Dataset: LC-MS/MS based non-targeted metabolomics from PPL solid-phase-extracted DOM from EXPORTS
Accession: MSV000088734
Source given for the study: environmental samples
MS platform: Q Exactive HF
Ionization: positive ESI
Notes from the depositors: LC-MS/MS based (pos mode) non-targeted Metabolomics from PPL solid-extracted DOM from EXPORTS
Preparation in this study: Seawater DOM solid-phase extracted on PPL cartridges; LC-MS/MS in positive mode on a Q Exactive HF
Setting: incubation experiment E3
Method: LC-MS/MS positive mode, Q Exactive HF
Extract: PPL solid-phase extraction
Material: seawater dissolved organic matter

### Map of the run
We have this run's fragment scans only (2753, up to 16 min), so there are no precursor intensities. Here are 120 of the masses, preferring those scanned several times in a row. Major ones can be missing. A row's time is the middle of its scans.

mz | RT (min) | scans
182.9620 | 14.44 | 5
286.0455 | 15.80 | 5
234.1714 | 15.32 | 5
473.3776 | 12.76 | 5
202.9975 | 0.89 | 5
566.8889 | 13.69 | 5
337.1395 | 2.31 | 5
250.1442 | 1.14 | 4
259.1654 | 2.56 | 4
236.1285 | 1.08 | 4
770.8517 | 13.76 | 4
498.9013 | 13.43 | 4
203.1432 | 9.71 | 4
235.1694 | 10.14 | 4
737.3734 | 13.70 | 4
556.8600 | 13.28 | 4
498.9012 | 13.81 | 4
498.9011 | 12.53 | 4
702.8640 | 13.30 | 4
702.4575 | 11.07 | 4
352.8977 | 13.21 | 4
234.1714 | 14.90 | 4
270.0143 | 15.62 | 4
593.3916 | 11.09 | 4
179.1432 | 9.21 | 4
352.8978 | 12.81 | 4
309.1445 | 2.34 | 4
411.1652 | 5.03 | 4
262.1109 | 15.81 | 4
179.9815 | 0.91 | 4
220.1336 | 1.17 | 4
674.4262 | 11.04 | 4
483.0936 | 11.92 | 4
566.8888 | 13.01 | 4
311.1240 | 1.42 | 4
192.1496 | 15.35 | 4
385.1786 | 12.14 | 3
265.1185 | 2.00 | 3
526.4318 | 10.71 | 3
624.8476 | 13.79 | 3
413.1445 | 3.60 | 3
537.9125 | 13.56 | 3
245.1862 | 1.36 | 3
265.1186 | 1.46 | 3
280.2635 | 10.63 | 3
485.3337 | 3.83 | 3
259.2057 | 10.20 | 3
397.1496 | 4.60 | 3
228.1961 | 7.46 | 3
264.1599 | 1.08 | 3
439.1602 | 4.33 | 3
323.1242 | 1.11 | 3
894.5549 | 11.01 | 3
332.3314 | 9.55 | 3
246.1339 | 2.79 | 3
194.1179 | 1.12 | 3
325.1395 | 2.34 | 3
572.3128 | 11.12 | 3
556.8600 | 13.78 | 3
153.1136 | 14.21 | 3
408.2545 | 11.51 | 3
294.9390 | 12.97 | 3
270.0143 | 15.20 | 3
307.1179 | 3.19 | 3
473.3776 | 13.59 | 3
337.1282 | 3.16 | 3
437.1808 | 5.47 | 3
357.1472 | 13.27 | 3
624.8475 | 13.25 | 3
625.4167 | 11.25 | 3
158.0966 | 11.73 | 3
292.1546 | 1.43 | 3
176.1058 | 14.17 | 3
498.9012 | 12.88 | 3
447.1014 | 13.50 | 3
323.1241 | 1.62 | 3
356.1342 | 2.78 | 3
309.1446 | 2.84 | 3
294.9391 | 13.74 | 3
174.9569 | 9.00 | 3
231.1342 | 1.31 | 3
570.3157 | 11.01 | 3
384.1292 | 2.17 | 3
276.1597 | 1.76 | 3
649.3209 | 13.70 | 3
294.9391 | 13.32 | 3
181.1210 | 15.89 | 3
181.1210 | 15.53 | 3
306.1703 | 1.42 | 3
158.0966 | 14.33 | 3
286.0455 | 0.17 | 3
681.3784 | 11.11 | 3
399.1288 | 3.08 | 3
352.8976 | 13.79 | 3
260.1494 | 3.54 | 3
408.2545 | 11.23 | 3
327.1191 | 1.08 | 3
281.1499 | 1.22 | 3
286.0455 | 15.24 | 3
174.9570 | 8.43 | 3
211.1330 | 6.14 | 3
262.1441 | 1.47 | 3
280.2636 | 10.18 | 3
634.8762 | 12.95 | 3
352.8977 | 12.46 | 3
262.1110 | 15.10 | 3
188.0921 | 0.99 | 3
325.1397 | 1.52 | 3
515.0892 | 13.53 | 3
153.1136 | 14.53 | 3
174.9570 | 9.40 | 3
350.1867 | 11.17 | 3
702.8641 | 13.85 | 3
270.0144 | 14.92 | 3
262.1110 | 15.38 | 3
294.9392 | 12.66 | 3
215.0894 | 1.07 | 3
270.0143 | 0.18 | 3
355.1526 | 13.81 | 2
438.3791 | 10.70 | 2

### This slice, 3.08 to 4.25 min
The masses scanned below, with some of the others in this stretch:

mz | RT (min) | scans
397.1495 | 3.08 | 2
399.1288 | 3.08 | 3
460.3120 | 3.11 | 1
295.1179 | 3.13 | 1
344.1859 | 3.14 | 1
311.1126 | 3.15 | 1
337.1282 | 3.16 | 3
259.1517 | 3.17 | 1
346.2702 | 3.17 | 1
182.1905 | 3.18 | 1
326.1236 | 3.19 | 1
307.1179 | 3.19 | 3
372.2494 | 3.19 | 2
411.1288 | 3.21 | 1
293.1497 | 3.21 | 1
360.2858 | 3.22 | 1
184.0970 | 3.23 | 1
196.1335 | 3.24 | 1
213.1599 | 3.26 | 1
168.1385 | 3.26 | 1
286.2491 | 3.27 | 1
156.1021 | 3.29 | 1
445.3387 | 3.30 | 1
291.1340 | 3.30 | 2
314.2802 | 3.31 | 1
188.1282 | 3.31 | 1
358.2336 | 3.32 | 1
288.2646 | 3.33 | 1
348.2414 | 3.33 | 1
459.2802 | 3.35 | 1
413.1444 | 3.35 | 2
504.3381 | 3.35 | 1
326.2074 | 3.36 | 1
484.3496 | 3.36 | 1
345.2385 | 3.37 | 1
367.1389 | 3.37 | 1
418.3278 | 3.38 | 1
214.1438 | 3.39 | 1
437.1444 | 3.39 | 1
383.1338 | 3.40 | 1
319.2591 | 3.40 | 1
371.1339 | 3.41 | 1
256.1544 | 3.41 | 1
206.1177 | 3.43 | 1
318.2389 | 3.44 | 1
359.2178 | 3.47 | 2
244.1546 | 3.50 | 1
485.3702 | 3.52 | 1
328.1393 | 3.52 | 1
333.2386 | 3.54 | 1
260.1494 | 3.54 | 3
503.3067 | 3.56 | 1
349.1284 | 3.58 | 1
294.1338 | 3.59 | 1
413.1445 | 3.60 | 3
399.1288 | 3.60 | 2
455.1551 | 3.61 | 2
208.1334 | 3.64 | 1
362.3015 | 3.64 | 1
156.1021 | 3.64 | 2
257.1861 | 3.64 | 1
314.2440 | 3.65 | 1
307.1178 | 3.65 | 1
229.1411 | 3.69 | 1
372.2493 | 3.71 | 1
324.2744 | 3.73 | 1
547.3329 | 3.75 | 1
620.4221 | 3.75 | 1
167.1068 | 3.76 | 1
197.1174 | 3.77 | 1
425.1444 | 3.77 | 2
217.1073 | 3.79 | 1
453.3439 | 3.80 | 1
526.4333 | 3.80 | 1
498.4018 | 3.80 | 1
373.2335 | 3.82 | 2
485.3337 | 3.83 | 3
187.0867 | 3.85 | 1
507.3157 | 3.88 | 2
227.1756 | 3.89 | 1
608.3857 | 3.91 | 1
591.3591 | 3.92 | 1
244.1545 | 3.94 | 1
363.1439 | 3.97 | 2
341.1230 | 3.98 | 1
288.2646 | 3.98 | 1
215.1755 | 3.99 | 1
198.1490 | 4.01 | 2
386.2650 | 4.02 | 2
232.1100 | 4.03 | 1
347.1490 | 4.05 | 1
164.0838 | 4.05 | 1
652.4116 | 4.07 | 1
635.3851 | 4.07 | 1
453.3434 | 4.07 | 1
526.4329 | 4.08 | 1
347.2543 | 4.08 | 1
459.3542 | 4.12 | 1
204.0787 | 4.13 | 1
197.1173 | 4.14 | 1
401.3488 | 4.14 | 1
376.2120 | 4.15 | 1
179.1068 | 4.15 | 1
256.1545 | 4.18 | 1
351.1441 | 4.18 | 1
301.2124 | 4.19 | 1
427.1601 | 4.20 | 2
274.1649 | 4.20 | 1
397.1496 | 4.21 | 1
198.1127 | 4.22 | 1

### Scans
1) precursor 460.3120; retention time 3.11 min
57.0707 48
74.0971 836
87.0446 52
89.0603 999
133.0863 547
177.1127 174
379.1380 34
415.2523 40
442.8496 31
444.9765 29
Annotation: Best ion formula, uncertain: C20H46NO10+.
Assigned peaks: 57.0707 = C4H9+ | 87.0446 = C4H7O2+ | 89.0603 = C4H9O2+ | 133.0863 = C6H13O3+ | 177.1127 = C8H17O4+

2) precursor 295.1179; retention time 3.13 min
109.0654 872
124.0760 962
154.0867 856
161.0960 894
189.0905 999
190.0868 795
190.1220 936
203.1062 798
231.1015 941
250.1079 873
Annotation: Likely formula C15H18O6 ([M+H]+, ion C15H19O6+).
Assigned peaks: 109.0654 = C7H9O+ (C8H10O5 lost) | 161.0960 = C11H13O+ (C4H6O5 lost) | 231.1015 = C14H15O3+ (CH2O2 + H2O lost)

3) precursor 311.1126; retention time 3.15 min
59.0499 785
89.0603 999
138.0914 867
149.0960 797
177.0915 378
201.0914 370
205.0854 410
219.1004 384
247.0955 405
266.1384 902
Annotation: Likely formula C15H18O7 ([M+H]+, ion C15H19O7+).
Assigned peaks: 59.0499 = C3H7O+ | 89.0603 = C4H9O2+ | 149.0960 = C10H13O+ (C5H6O6 lost) | 177.0915 = C11H13O2+ (C4H6O5 lost) | 201.0914 = C13H13O2+ (C2H6O5 lost)

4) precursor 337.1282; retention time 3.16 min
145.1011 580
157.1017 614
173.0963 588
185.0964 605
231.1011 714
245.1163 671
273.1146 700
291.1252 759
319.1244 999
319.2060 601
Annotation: Likely formula C17H20O7 ([M+H]+, ion C17H21O7+).
Assigned peaks: 145.1011 = C11H13+ (C6H8O7 lost) | 157.1017 = C12H13+ (C5H8O7 lost) | 173.0963 = C12H13O+ (C5H8O6 lost) | 185.0964 = C13H13O+ (C4H8O6 lost)

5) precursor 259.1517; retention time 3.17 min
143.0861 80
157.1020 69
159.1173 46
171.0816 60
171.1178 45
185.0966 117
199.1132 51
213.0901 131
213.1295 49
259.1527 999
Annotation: Composition C11H24NaO5+; not identified further. This ion alone may not settle the call.

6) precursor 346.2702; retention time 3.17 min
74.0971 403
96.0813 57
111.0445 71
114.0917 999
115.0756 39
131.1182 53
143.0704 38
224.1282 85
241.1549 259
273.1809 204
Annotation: Best ion formula, uncertain: C17H36N3O4+. This ion alone may not settle the call.
Assigned peaks: 74.0971 = C4H12N+ | 96.0813 = C6H10N+ | 111.0445 = C6H7O2+ | 114.0917 = C6H12NO+ | 131.1182 = C6H15N2O+ | 273.1809 = C13H25N2O4+ (C4H11N lost)

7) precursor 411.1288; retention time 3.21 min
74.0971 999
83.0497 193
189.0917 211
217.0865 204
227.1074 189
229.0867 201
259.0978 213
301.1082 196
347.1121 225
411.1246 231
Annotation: Likely formula C19H22O10 ([M+H]+, ion C19H23O10+).
Assigned peaks: 83.0497 = C5H7O+ | 189.0917 = C12H13O2+ | 217.0865 = C13H13O3+ (C6H10O7 lost) | 227.1074 = C15H15O2+ (C4H8O8 lost) | 229.0867 = C14H13O3+ (C5H10O7 lost) | 259.0978 = C15H15O4+ (C4H8O6 lost) | 301.1082 = C17H17O5+ (C2H6O5 lost)

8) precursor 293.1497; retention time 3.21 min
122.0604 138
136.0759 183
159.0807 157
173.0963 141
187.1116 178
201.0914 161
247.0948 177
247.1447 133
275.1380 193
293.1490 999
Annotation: Best ion formula, uncertain: C15H21N2O4+.
Assigned peaks: 122.0604 = C7H8NO+ (C8H13NO3 lost) | 136.0759 = C8H10NO+ (C7H11NO3 lost) | 159.0807 = C11H11O+ (C4H10N2O3 lost) | 173.0963 = C12H13O+ (C3H8N2O3 lost) | 187.1116 = C13H15O+ (C2H6N2O3 lost) | 201.0914 = C13H13O2+ (C2H8N2O2 lost) | 247.1447 = C14H19N2O2+ (CH2O2 lost) | 293.1490 = C15H21N2O4+ precursor

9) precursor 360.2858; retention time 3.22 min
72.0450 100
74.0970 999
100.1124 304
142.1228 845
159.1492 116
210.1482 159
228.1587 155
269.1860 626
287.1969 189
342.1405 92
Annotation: Likely formula C18H34N2O4 ([M+NH4]+, ion C18H38N3O4+). This scan alone may not settle the call.
Assigned peaks: 72.0450 = C3H6NO+ | 74.0970 = C4H12N+ | 100.1124 = C6H14N+ | 142.1228 = C8H16NO+ | 159.1492 = C8H19N2O+ | 287.1969 = C14H27N2O4+ (C4H11N lost)

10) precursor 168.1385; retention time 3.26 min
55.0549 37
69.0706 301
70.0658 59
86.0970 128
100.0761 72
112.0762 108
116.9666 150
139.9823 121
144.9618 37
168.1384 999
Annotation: Composition C10H18NO+; not identified further.
Assigned peaks: 55.0549 = C4H7+ (C6H11NO lost) | 69.0706 = C5H9+ (C5H9NO lost) | 70.0658 = C4H8N+ (C6H10O lost) | 86.0970 = C5H12N+ (C5H6O lost) | 100.0761 = C5H10NO+ (C5H8 lost) | 112.0762 = C6H10NO+ (C4H8 lost) | 168.1384 = C10H18NO+ precursor

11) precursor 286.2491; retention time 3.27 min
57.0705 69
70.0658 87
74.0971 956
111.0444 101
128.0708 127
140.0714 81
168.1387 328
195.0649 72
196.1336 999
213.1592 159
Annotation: By mass alone: 168.1387 C10H18NO+, 128.0708 C6H10NO2+, 74.0971 C4H12N+, 70.0658 C4H8N+, 57.0705 C4H9+. Tentative formulas, best first: C15H32N3O2+ 0.26.

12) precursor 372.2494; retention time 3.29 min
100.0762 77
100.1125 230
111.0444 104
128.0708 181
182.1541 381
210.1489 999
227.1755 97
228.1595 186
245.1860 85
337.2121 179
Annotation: Likely formula C18H33N3O5 ([M+H]+, ion C18H34N3O5+).
Assigned peaks: 100.0762 = C5H10NO+ | 100.1125 = C6H14N+ | 111.0444 = C6H7O2+ | 128.0708 = C6H10NO2+ | 182.1541 = C11H20NO+ (C7H14N2O4 lost) | 210.1489 = C12H20NO2+ (C6H14N2O3 lost) | 227.1755 = C12H23N2O2+ (C6H11NO3 lost) | 228.1595 = C12H22NO3+ (C6H12N2O2 lost) | 245.1860 = C12H25N2O3+ (C6H9NO2 lost)

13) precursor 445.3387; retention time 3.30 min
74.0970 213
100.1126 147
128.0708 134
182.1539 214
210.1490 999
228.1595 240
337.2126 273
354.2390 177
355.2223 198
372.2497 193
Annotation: By mass alone: 128.0708 C6H10NO2+, 100.1126 C6H14N+, 74.0970 C4H12N+. Tentative formulas, best first: C22H45N4O5+ 0.13.

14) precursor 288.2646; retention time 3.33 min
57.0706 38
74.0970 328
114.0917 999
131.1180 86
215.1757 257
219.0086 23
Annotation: Tentative formulas, best first: C15H34N3O2+ 0.78. The first would be C15H33N3O2 as [M+H]+. If C15H34N3O2+: assigned product ions: 215.1757 C11H23N2O2+, 131.1180 C6H15N2O+, 114.0917 C6H12NO+, 74.0970 C4H12N+.

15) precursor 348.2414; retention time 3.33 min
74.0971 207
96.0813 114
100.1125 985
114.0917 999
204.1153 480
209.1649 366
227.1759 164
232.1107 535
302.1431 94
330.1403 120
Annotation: By mass alone: 114.0917 C6H12NO+, 100.1125 C6H14N+, 96.0813 C6H10N+, 74.0971 C4H12N+.

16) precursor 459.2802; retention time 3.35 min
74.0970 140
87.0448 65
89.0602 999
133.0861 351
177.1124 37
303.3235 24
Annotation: [M+H]+ of C20H42O11, probably decaethylene glycol, OCCOCCOCCOCCOCCOCCOCCOCCOCCOCCO.
Assigned peaks: 87.0448 = C4H7O2+ | 89.0602 = C4H9O2+ (piece *CCOCCO) | 133.0861 = C6H13O3+ (piece *CCOCCOCCO)
Ranked candidates for C20H42O11 [M+H]+: decaethylene glycol, OCCOCCOCCOCCOCCOCCOCCOCCOCCOCCO, p=90% | other, p=10%

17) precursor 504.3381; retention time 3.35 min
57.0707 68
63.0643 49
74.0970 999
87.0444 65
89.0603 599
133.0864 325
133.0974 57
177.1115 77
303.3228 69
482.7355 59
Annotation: Composition C22H50NO11+; not identified further. This scan alone may not settle the call.
Assigned peaks: 57.0707 = C4H9+ | 87.0444 = C4H7O2+ | 89.0603 = C4H9O2+ | 133.0864 = C6H13O3+

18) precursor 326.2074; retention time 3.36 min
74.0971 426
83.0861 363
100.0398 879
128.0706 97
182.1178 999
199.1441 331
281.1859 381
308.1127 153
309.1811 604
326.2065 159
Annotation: Composition C16H28N3O4+; not identified further.
Assigned peaks: 74.0971 = C4H12N+ | 83.0861 = C6H11+ | 100.0398 = C4H6NO2+ | 128.0706 = C6H10NO2+ (C10H18N2O2 lost) | 182.1178 = C10H16NO2+ (C6H12N2O2 lost) | 199.1441 = C10H19N2O2+ (C6H9NO2 lost) | 309.1811 = C16H25N2O4+ (NH3 lost) | 326.2065 = C16H28N3O4+ precursor

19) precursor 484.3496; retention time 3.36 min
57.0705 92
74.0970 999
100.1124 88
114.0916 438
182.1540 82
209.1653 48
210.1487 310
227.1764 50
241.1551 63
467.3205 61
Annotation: Likely formula C24H45N5O5 ([M+H]+, ion C24H46N5O5+). This scan alone may not settle the call.
Assigned peaks: 57.0705 = C4H9+ | 74.0970 = C4H12N+ | 100.1124 = C6H14N+ | 114.0916 = C6H12NO+ | 182.1540 = C11H20NO+ | 209.1653 = C12H21N2O+ | 227.1764 = C12H23N2O2+ | 241.1551 = C12H21N2O3+

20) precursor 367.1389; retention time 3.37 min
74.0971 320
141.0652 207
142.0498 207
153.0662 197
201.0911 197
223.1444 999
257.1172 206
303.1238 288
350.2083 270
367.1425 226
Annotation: Likely formula C18H22O8 ([M+H]+, ion C18H23O8+).

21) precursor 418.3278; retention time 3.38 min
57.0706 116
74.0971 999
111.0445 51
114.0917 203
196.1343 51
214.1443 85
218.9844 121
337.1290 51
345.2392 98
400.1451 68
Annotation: By mass alone: 114.0917 C6H12NO+, 111.0445 C6H7O2+, 74.0971 C4H12N+, 57.0706 C4H9+.

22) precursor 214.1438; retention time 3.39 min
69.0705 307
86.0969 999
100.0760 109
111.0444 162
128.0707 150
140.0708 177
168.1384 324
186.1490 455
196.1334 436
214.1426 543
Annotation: Losses from the precursor: H2O to 196.1334, CO to 186.1490, CH2O2 to 168.1384. By mass alone: 140.0708 C7H10NO2+, 128.0707 C6H10NO2+, 111.0444 C6H7O2+, 100.0760 C5H10NO+, 86.0969 C5H12N+, 69.0705 C5H9+. Commonly read as 86.0969 (leucine or isoleucine immonium), though other structures fit.

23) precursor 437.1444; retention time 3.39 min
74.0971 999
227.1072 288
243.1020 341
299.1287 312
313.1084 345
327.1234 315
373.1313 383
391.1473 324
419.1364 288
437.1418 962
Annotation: Likely formula C21H24O10 ([M+H]+, ion C21H25O10+).
Assigned peaks: 227.1072 = C15H15O2+ | 243.1020 = C15H15O3+ (C6H10O7 lost) | 299.1287 = C18H19O4+ (C3H6O6 lost) | 313.1084 = C18H17O5+ (C3H8O5 lost) | 327.1234 = C19H19O5+ (C2H6O5 lost) | 419.1364 = C21H23O9+ (H2O lost) | 437.1418 = C21H25O10+ precursor

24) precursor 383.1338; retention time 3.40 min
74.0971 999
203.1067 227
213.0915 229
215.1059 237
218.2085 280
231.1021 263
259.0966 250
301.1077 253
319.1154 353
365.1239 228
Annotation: Likely formula C18H22O9 ([M+H]+, ion C18H23O9+).
Assigned peaks: 203.1067 = C13H15O2+ (C5H8O7 lost) | 213.0915 = C14H13O2+ (C4H10O7 lost) | 231.1021 = C14H15O3+ (C4H8O6 lost) | 259.0966 = C15H15O4+ (C3H8O5 lost) | 301.1077 = C17H17O5+ | 365.1239 = C18H21O8+ (H2O lost)

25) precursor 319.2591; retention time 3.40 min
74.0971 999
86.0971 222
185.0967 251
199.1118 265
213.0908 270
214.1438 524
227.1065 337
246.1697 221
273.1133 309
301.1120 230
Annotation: By mass alone: 86.0971 C5H12N+, 74.0971 C4H12N+. Commonly read as 86.0971 (leucine or isoleucine immonium), though other structures fit.

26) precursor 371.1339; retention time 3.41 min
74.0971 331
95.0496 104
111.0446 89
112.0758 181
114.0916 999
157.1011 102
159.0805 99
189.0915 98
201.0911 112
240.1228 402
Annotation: Best ion formula, uncertain: C17H23O9+. This scan alone may not settle the call. Some main peaks are unassigned, so the spectrum may be mixed.

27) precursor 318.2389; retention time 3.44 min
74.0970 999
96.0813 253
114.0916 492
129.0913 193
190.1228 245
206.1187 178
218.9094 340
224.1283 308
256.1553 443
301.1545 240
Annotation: By mass alone: 129.0913 C7H13O2+, 114.0916 C6H12NO+, 96.0813 C6H10N+, 74.0970 C4H12N+. Tentative formulas, best first: C15H32N3O4+ 0.20.

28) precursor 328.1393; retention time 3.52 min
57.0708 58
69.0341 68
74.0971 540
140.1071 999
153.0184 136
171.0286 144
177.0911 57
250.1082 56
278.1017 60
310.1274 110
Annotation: Composition C15H22NO7+; not identified further.
Assigned peaks: 57.0708 = C4H9+ | 69.0341 = C4H5O+ | 74.0971 = C4H12N+ | 140.1071 = C8H14NO+ (C7H8O6 lost) | 153.0184 = C7H5O4+ (C8H17NO3 lost) | 171.0286 = C7H7O5+ (C8H15NO2 lost) | 177.0911 = C11H13O2+ (C4H9NO5 lost) | 250.1082 = C13H16NO4+ (C2H6O3 lost)

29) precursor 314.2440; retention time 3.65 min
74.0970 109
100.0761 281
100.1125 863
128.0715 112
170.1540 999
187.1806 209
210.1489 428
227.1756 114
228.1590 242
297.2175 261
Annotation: Likely formula C16H31N3O3 ([M+H]+, ion C16H32N3O3+).
Assigned peaks: 74.0970 = C4H12N+ | 100.0761 = C5H10NO+ | 100.1125 = C6H14N+ | 128.0715 = C6H10NO2+ (C10H22N2O lost) | 170.1540 = C10H20NO+ (C6H12N2O2 lost) | 187.1806 = C10H23N2O+ (C6H9NO2 lost) | 210.1489 = C12H20NO2+ (C4H12N2O lost) | 227.1756 = C12H23N2O2+ (C4H9NO lost) | 297.2175 = C16H29N2O3+ (NH3 lost)

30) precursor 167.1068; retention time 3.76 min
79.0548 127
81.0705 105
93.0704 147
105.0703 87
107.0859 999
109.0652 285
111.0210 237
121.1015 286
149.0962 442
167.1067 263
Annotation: Composition C10H15O2+; not identified further.
Assigned peaks: 79.0548 = C6H7+ (C4H8O2 lost) | 81.0705 = C6H9+ (C4H6O2 lost) | 93.0704 = C7H9+ (C3H6O2 lost) | 105.0703 = C8H9+ (C2H6O2 lost) | 107.0859 = C8H11+ (C2H4O2 lost) | 109.0652 = C7H9O+ (C3H6O lost) | 121.1015 = C9H13+ (CH2O2 lost) | 149.0962 = C10H13O+ (H2O lost) | 167.1067 = C10H15O2+ precursor

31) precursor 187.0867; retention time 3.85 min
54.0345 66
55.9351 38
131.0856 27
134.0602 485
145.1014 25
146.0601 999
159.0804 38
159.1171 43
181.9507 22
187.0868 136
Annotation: Composition C11H11N2O+; not identified further.
Assigned peaks: 54.0345 = C3H4N+ (C8H7NO lost) | 134.0602 = C8H8NO+ (C3H3N lost) | 146.0601 = C9H8NO+ (C2H3N lost) | 187.0868 = C11H11N2O+ precursor

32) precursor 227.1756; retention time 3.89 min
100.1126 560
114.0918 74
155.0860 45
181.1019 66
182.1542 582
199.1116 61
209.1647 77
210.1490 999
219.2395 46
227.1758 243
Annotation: Likely formula C12H22N2O2 ([M+H]+, ion C12H23N2O2+).
Assigned peaks: 100.1126 = C6H14N+ (C6H9NO2 lost) | 114.0918 = C6H12NO+ (C6H11NO lost) | 182.1542 = C11H20NO+ (CH3NO lost) | 209.1647 = C12H21N2O+ (H2O lost) | 210.1490 = C12H20NO2+ (NH3 lost) | 227.1758 = C12H23N2O2+ precursor

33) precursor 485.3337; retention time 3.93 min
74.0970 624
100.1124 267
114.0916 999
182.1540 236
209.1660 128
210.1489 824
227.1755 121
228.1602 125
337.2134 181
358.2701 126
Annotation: Likely formula C24H44N4O6 ([M+H]+, ion C24H45N4O6+).
Assigned peaks: 74.0970 = C4H12N+ | 100.1124 = C6H14N+ | 114.0916 = C6H12NO+ | 182.1540 = C11H20NO+ | 209.1660 = C12H21N2O+ | 210.1489 = C12H20NO2+ | 227.1755 = C12H23N2O2+ | 228.1602 = C12H22NO3+ | 337.2134 = C18H29N2O4+ (C6H16N2O2 lost)

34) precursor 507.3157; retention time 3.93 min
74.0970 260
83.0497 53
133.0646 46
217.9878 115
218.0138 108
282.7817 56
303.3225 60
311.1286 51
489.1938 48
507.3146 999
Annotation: Comes out with scan 33, and the two masses fit one molecule, C24H44N4O6, as [M+H]+ there and [M+Na]+ here. That would make the ion C24H44N4NaO6+.
Assigned peaks: 74.0970 = C4H12N+ | 83.0497 = C5H7O+ | 133.0646 = C9H9O+ | 507.3146 = C24H44N4NaO6+ precursor

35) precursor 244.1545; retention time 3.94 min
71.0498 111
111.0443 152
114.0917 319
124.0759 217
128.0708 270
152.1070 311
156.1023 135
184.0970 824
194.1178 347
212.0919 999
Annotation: Composition C12H22NO4+; not identified further.
Assigned peaks: 71.0498 = C4H7O+ (C8H15NO3 lost) | 111.0443 = C6H7O2+ (C6H15NO2 lost) | 114.0917 = C6H12NO+ (C6H10O3 lost) | 124.0759 = C7H10NO+ (C5H12O3 lost) | 128.0708 = C6H10NO2+ (C6H12O2 lost) | 152.1070 = C9H14NO+ (C3H8O3 lost) | 156.1023 = C8H14NO2+ (C4H8O2 lost) | 184.0970 = C9H14NO3+ (C3H8O lost) | 194.1178 = C11H16NO2+

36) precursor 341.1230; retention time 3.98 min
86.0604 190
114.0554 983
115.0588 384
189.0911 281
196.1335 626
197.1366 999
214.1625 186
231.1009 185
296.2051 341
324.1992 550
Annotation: Best ion formula, uncertain: C16H21O8+. This scan alone may not settle the call.

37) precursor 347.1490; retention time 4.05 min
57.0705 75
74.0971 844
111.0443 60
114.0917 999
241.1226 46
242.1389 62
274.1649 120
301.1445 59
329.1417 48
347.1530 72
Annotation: Best ion formula, uncertain: C19H23O6+. This scan alone may not settle the call. Some main peaks are unassigned, so the spectrum may be mixed.

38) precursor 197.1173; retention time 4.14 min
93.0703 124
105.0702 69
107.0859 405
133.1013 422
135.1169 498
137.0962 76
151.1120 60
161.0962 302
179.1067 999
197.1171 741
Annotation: Level 2: Loliolide | C11H16O3 | [M+H]+ | CC1(C)CC(O)CC2(C)OC(=O)C=C12 Stereochemistry is not determined.
Assigned peaks: 93.0703 = C7H9+ (C4H8O3 lost) | 105.0702 = C8H9+ (C3H8O3 lost) | 107.0859 = C8H11+ (C3H6O3 lost) | 133.1013 = C10H13+ (CH2O2 + H2O lost) | 135.1169 = C10H15+ (CH2O3 lost) | 137.0962 = C9H13O+ (C2H4O2 lost) | 151.1120 = C10H15O+ (CH2O2 lost) | 161.0962 = C11H13O+ (2 H2O lost) | 179.1067 = C11H15O2+ (H2O lost) | 197.1171 = C11H17O3+ precursor

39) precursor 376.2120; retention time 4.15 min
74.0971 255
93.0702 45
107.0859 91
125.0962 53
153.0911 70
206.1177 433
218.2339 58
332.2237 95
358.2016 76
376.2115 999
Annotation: Composition C21H30NO5+; not identified further.
Assigned peaks: 74.0971 = C4H12N+ | 93.0702 = C7H9+ | 107.0859 = C8H11+ | 125.0962 = C8H13O+ | 153.0911 = C9H13O2+ | 206.1177 = C12H16NO2+ (C9H14O3 lost) | 332.2237 = C20H30NO3+ (CO2 lost) | 358.2016 = C21H28NO4+ (H2O lost) | 376.2115 = C21H30NO5+ precursor

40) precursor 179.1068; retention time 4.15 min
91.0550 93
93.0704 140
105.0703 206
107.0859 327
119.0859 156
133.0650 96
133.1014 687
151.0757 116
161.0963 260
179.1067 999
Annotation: Comes out with scan 38, and together they fit one molecule, C11H16O3, as [M+H]+ there and [M+H-H2O]+ here. So this ion is probably C11H15O2+.
Assigned peaks: 91.0550 = C7H7+ (C4H8O2 lost) | 93.0704 = C7H9+ (C4H6O2 lost) | 105.0703 = C8H9+ (C3H6O2 lost) | 107.0859 = C8H11+ (C3H4O2 lost) | 119.0859 = C9H11+ (C2H4O2 lost) | 133.0650 = C9H9O+ (C2H6O lost) | 133.1014 = C10H13+ (CH2O2 lost) | 151.0757 = C9H11O2+ (C2H4 lost) | 161.0963 = C11H13O+ (H2O lost) | 179.1067 = C11H15O2+ precursor

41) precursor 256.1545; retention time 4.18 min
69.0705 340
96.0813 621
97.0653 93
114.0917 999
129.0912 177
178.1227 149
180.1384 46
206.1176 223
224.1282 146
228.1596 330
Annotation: Composition C13H22NO4+; not identified further.
Assigned peaks: 69.0705 = C5H9+ (C8H13NO4 lost) | 96.0813 = C6H10N+ (C7H12O4 lost) | 97.0653 = C6H9O+ (C7H13NO3 lost) | 114.0917 = C6H12NO+ (C7H10O3 lost) | 129.0912 = C7H13O2+ (C6H9NO2 lost) | 178.1227 = C11H16NO+ (C2H6O3 lost) | 180.1384 = C11H18NO+ (C2H4O3 lost) | 206.1176 = C12H16NO2+ | 224.1282 = C12H18NO3+ (CH4O lost) | 228.1596 = C12H22NO3+ (CO lost)

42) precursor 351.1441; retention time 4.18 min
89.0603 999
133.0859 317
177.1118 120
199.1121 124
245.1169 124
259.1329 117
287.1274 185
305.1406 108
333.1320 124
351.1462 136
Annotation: Likely formula C18H22O7 ([M+H]+, ion C18H23O7+).
Assigned peaks: 89.0603 = C4H9O2+ | 133.0859 = C6H13O3+ | 199.1121 = C14H15O+ (C4H8O6 lost) | 259.1329 = C16H19O3+ (C2H4O4 lost) | 351.1462 = C18H23O7+ precursor

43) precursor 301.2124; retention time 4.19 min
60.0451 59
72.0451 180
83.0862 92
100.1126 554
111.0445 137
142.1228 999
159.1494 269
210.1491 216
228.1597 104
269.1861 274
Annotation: Likely formula C15H28N2O4 ([M+H]+, ion C15H29N2O4+). Class: Fatty Acyls.
Assigned peaks: 60.0451 = C2H6NO+ | 72.0451 = C3H6NO+ | 83.0862 = C6H11+ | 100.1126 = C6H14N+ | 111.0445 = C6H7O2+ (C9H22N2O2 lost) | 142.1228 = C8H16NO+ (C7H13NO3 lost) | 159.1494 = C8H19N2O+ (C7H10O3 lost) | 210.1491 = C12H20NO2+ (C3H9NO2 lost) | 228.1597 = C12H22NO3+ (C3H7NO lost) | 269.1861 = C14H25N2O3+ (CH4O lost)
Ranked candidates for C15H28N2O4 [M+H]+: CC(=O)NCCCCCCNC(=O)CCCCCC(=O)O (in silico), p=6% | COC(=O)CCCCC(=O)NCCCCCCNC(C)=O (in silico), p=6% | other, p=88%

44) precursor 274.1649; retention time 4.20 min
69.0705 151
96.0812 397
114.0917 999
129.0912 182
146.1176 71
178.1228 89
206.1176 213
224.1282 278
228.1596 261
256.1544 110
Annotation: [M+H]+ of C13H23NO5; best candidate, uncertain: 6-[(6-methoxy-6-oxohexyl)amino]-6-oxohexanoic acid, COC(=O)CCCCCNC(=O)CCCCC(=O)O.
Assigned peaks: 69.0705 = C5H9+ | 96.0812 = C6H10N+ (C7H14O5 lost) | 114.0917 = C6H12NO+ (C7H12O4 lost) | 129.0912 = C7H13O2+ (C6H11NO3 lost) | 146.1176 = C7H16NO2+ (C6H8O3 lost) | 178.1228 = C11H16NO+ | 206.1176 = C12H16NO2+ | 224.1282 = C12H18NO3+ | 228.1596 = C12H22NO3+ (CH2O2 lost) | 256.1544 = C13H22NO4+ (H2O lost)
Ranked candidates for C13H23NO5 [M+H]+: 6-[(6-methoxy-6-oxohexyl)amino]-6-oxohexanoic acid, COC(=O)CCCCCNC(=O)CCCCC(=O)O, p=67% | other, p=33%

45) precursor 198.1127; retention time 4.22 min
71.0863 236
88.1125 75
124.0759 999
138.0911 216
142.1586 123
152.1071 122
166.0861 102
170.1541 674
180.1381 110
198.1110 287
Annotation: Composition C10H16NO3+; not identified further.
Assigned peaks: 71.0863 = C5H11+ (C5H5NO3 lost) | 124.0759 = C7H10NO+ (C3H6O2 lost) | 138.0911 = C8H12NO+ (C2H4O2 lost) | 152.1071 = C9H14NO+ (CH2O2 lost) | 166.0861 = C9H12NO2+ (CH4O lost) | 198.1110 = C10H16NO3+ precursor

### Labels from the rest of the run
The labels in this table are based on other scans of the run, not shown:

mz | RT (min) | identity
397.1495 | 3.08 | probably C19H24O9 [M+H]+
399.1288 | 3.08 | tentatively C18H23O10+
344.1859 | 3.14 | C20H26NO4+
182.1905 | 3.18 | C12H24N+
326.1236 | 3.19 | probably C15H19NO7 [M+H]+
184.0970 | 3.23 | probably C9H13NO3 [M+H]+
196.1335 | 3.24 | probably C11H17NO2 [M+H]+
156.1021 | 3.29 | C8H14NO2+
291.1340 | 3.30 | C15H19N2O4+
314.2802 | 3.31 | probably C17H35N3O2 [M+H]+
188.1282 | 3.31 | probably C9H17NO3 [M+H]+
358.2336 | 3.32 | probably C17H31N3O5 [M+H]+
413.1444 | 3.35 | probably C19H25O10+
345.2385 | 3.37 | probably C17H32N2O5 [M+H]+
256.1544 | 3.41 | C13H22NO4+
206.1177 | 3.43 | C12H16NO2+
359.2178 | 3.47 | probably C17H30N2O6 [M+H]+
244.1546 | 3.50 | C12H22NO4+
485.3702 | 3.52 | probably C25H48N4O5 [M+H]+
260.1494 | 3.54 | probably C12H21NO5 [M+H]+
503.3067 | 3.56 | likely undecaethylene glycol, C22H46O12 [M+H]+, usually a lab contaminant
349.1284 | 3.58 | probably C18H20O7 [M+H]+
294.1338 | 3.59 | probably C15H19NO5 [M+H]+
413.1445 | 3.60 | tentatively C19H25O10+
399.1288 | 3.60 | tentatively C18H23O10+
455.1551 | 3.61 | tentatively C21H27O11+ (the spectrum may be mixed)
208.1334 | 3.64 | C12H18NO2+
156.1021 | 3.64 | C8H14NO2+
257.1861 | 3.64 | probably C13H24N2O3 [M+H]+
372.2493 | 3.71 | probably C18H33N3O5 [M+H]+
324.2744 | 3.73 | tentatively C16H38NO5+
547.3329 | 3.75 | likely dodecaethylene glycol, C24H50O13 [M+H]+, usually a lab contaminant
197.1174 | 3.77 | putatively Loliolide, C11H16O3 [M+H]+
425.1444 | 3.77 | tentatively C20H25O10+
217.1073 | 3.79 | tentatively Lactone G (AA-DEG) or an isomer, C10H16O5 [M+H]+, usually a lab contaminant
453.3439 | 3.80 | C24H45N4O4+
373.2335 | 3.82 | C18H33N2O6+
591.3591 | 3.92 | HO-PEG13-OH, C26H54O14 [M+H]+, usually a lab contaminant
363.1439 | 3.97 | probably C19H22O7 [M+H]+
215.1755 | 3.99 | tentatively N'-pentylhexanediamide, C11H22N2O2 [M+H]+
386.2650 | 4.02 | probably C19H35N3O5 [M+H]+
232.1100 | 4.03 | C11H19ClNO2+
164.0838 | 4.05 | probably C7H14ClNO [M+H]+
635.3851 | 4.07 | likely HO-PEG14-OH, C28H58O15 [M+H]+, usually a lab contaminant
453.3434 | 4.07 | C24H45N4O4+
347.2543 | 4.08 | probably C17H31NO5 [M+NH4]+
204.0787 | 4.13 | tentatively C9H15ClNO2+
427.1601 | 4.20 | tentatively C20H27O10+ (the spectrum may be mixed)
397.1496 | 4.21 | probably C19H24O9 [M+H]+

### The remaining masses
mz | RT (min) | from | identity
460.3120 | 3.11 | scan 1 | tentatively C20H46NO10+, in a PEG-type series, so probably a contaminant
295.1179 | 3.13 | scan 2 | probably C15H18O6 [M+H]+
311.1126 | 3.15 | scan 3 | probably C15H18O7 [M+H]+
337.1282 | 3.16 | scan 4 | probably C17H20O7 [M+H]+
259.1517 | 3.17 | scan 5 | probably C11H24NaO5+
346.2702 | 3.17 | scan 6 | tentatively C17H36N3O4+
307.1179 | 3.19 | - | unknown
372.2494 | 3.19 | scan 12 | probably C18H33N3O5 [M+H]+
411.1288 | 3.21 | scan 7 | probably C19H22O10 [M+H]+
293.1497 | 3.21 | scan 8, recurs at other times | tentatively C15H21N2O4+ (perhaps background, or a peak's tail)
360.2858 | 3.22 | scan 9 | probably C18H34N2O4 [M+NH4]+
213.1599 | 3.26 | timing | probably [M+NH4]+ of the molecule that gives 196.1335 (C11H17NO2)
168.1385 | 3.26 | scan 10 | C10H18NO+
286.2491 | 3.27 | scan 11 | unknown
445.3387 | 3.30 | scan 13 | unknown
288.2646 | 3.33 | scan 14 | unknown
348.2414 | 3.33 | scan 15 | unknown
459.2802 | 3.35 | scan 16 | likely decaethylene glycol, C20H42O11 [M+H]+, usually a lab contaminant
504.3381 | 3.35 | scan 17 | probably C22H50NO11+, in a PEG-type series, so probably a contaminant
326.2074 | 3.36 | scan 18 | C16H28N3O4+
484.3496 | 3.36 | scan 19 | probably C24H45N5O5 [M+H]+
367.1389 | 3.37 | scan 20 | probably C18H22O8 [M+H]+
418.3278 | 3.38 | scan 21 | unknown
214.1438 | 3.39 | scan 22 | unknown
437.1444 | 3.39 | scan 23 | probably C21H24O10 [M+H]+
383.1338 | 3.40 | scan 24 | probably C18H22O9 [M+H]+
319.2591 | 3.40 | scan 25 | unknown
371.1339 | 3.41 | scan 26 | tentatively C17H23O9+ (the spectrum may be mixed)
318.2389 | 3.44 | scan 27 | unknown
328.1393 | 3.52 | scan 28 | C15H22NO7+
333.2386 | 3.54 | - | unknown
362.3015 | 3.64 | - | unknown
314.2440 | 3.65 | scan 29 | probably C16H31N3O3 [M+H]+
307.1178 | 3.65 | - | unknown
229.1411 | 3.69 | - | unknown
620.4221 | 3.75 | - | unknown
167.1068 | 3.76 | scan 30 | C10H15O2+
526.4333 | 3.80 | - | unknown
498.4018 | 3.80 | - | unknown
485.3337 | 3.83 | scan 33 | probably C24H44N4O6 [M+H]+
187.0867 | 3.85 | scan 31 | C11H11N2O+
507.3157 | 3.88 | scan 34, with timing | probably [M+Na]+ of the molecule that gives 485.3337 (C24H44N4O6)
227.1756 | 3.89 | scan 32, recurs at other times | probably C12H22N2O2 [M+H]+ (perhaps background, or a peak's tail)
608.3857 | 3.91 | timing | probably [M+NH4]+ of the molecule that gives 591.3591 (HO-PEG13-OH), usually a lab contaminant
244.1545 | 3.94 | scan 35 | C12H22NO4+
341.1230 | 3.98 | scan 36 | tentatively C16H21O8+
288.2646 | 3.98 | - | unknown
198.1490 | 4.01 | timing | probably [M+H-NH3]+ of the molecule that gives 215.1755 (tentatively N'-pentylhexanediamide)
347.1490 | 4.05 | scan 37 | tentatively C19H23O6+ (the spectrum may be mixed)
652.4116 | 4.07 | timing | probably [M+NH4]+ of the molecule that gives 635.3851 (likely HO-PEG14-OH), usually a lab contaminant
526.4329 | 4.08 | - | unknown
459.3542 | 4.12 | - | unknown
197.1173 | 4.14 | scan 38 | putatively Loliolide, C11H16O3 [M+H]+
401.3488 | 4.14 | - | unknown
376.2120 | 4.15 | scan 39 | C21H30NO5+
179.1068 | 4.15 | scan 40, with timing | probably [M+H-H2O]+ of the molecule that gives 197.1173 (putatively Loliolide)
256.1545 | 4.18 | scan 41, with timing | probably [M+H-H2O]+ of the molecule that gives 274.1649 (C13H23NO5), usually a lab contaminant
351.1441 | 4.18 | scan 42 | probably C18H22O7 [M+H]+
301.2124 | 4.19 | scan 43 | probably C15H28N2O4 [M+H]+
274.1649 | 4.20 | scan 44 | tentatively 6-[(6-methoxy-6-oxohexyl)amino]-6-oxohexanoic acid, C13H23NO5 [M+H]+, usually a lab contaminant
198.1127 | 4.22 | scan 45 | C10H16NO3+

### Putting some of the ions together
- At 3.24 min, 2 masses probably come from one molecule, C11H17NO2: 196.1335 [M+H]+ and 213.1599 [M+NH4]+.
- At 3.83 min, 2 masses probably come from one molecule, C24H44N4O6: 485.3337 [M+H]+ and 507.3157 [M+Na]+.
- At 3.92 min, 2 masses probably come from one molecule, HO-PEG13-OH (C26H54O14), usually a lab contaminant: 591.3591 [M+H]+ and 608.3857 [M+NH4]+.
- At 3.99 min, 2 masses probably come from one molecule, tentatively N'-pentylhexanediamide (C11H22N2O2): 215.1755 [M+H]+ and 198.1490 [M+H-NH3]+.
- At 4.07 min, 2 masses probably come from one molecule, likely HO-PEG14-OH (C28H58O15), usually a lab contaminant: 635.3851 [M+H]+ and 652.4116 [M+NH4]+.
- At 4.14 min, 2 masses probably come from one molecule, putatively Loliolide (C11H16O3): 197.1173 [M+H]+ and 179.1068 [M+H-H2O]+.
- At 4.20 min, 2 masses probably come from one molecule, tentatively 6-[(6-methoxy-6-oxohexyl)amino]-6-oxohexanoic acid (C13H23NO5), usually a lab contaminant: 274.1649 [M+H]+ and 256.1545 [M+H-H2O]+.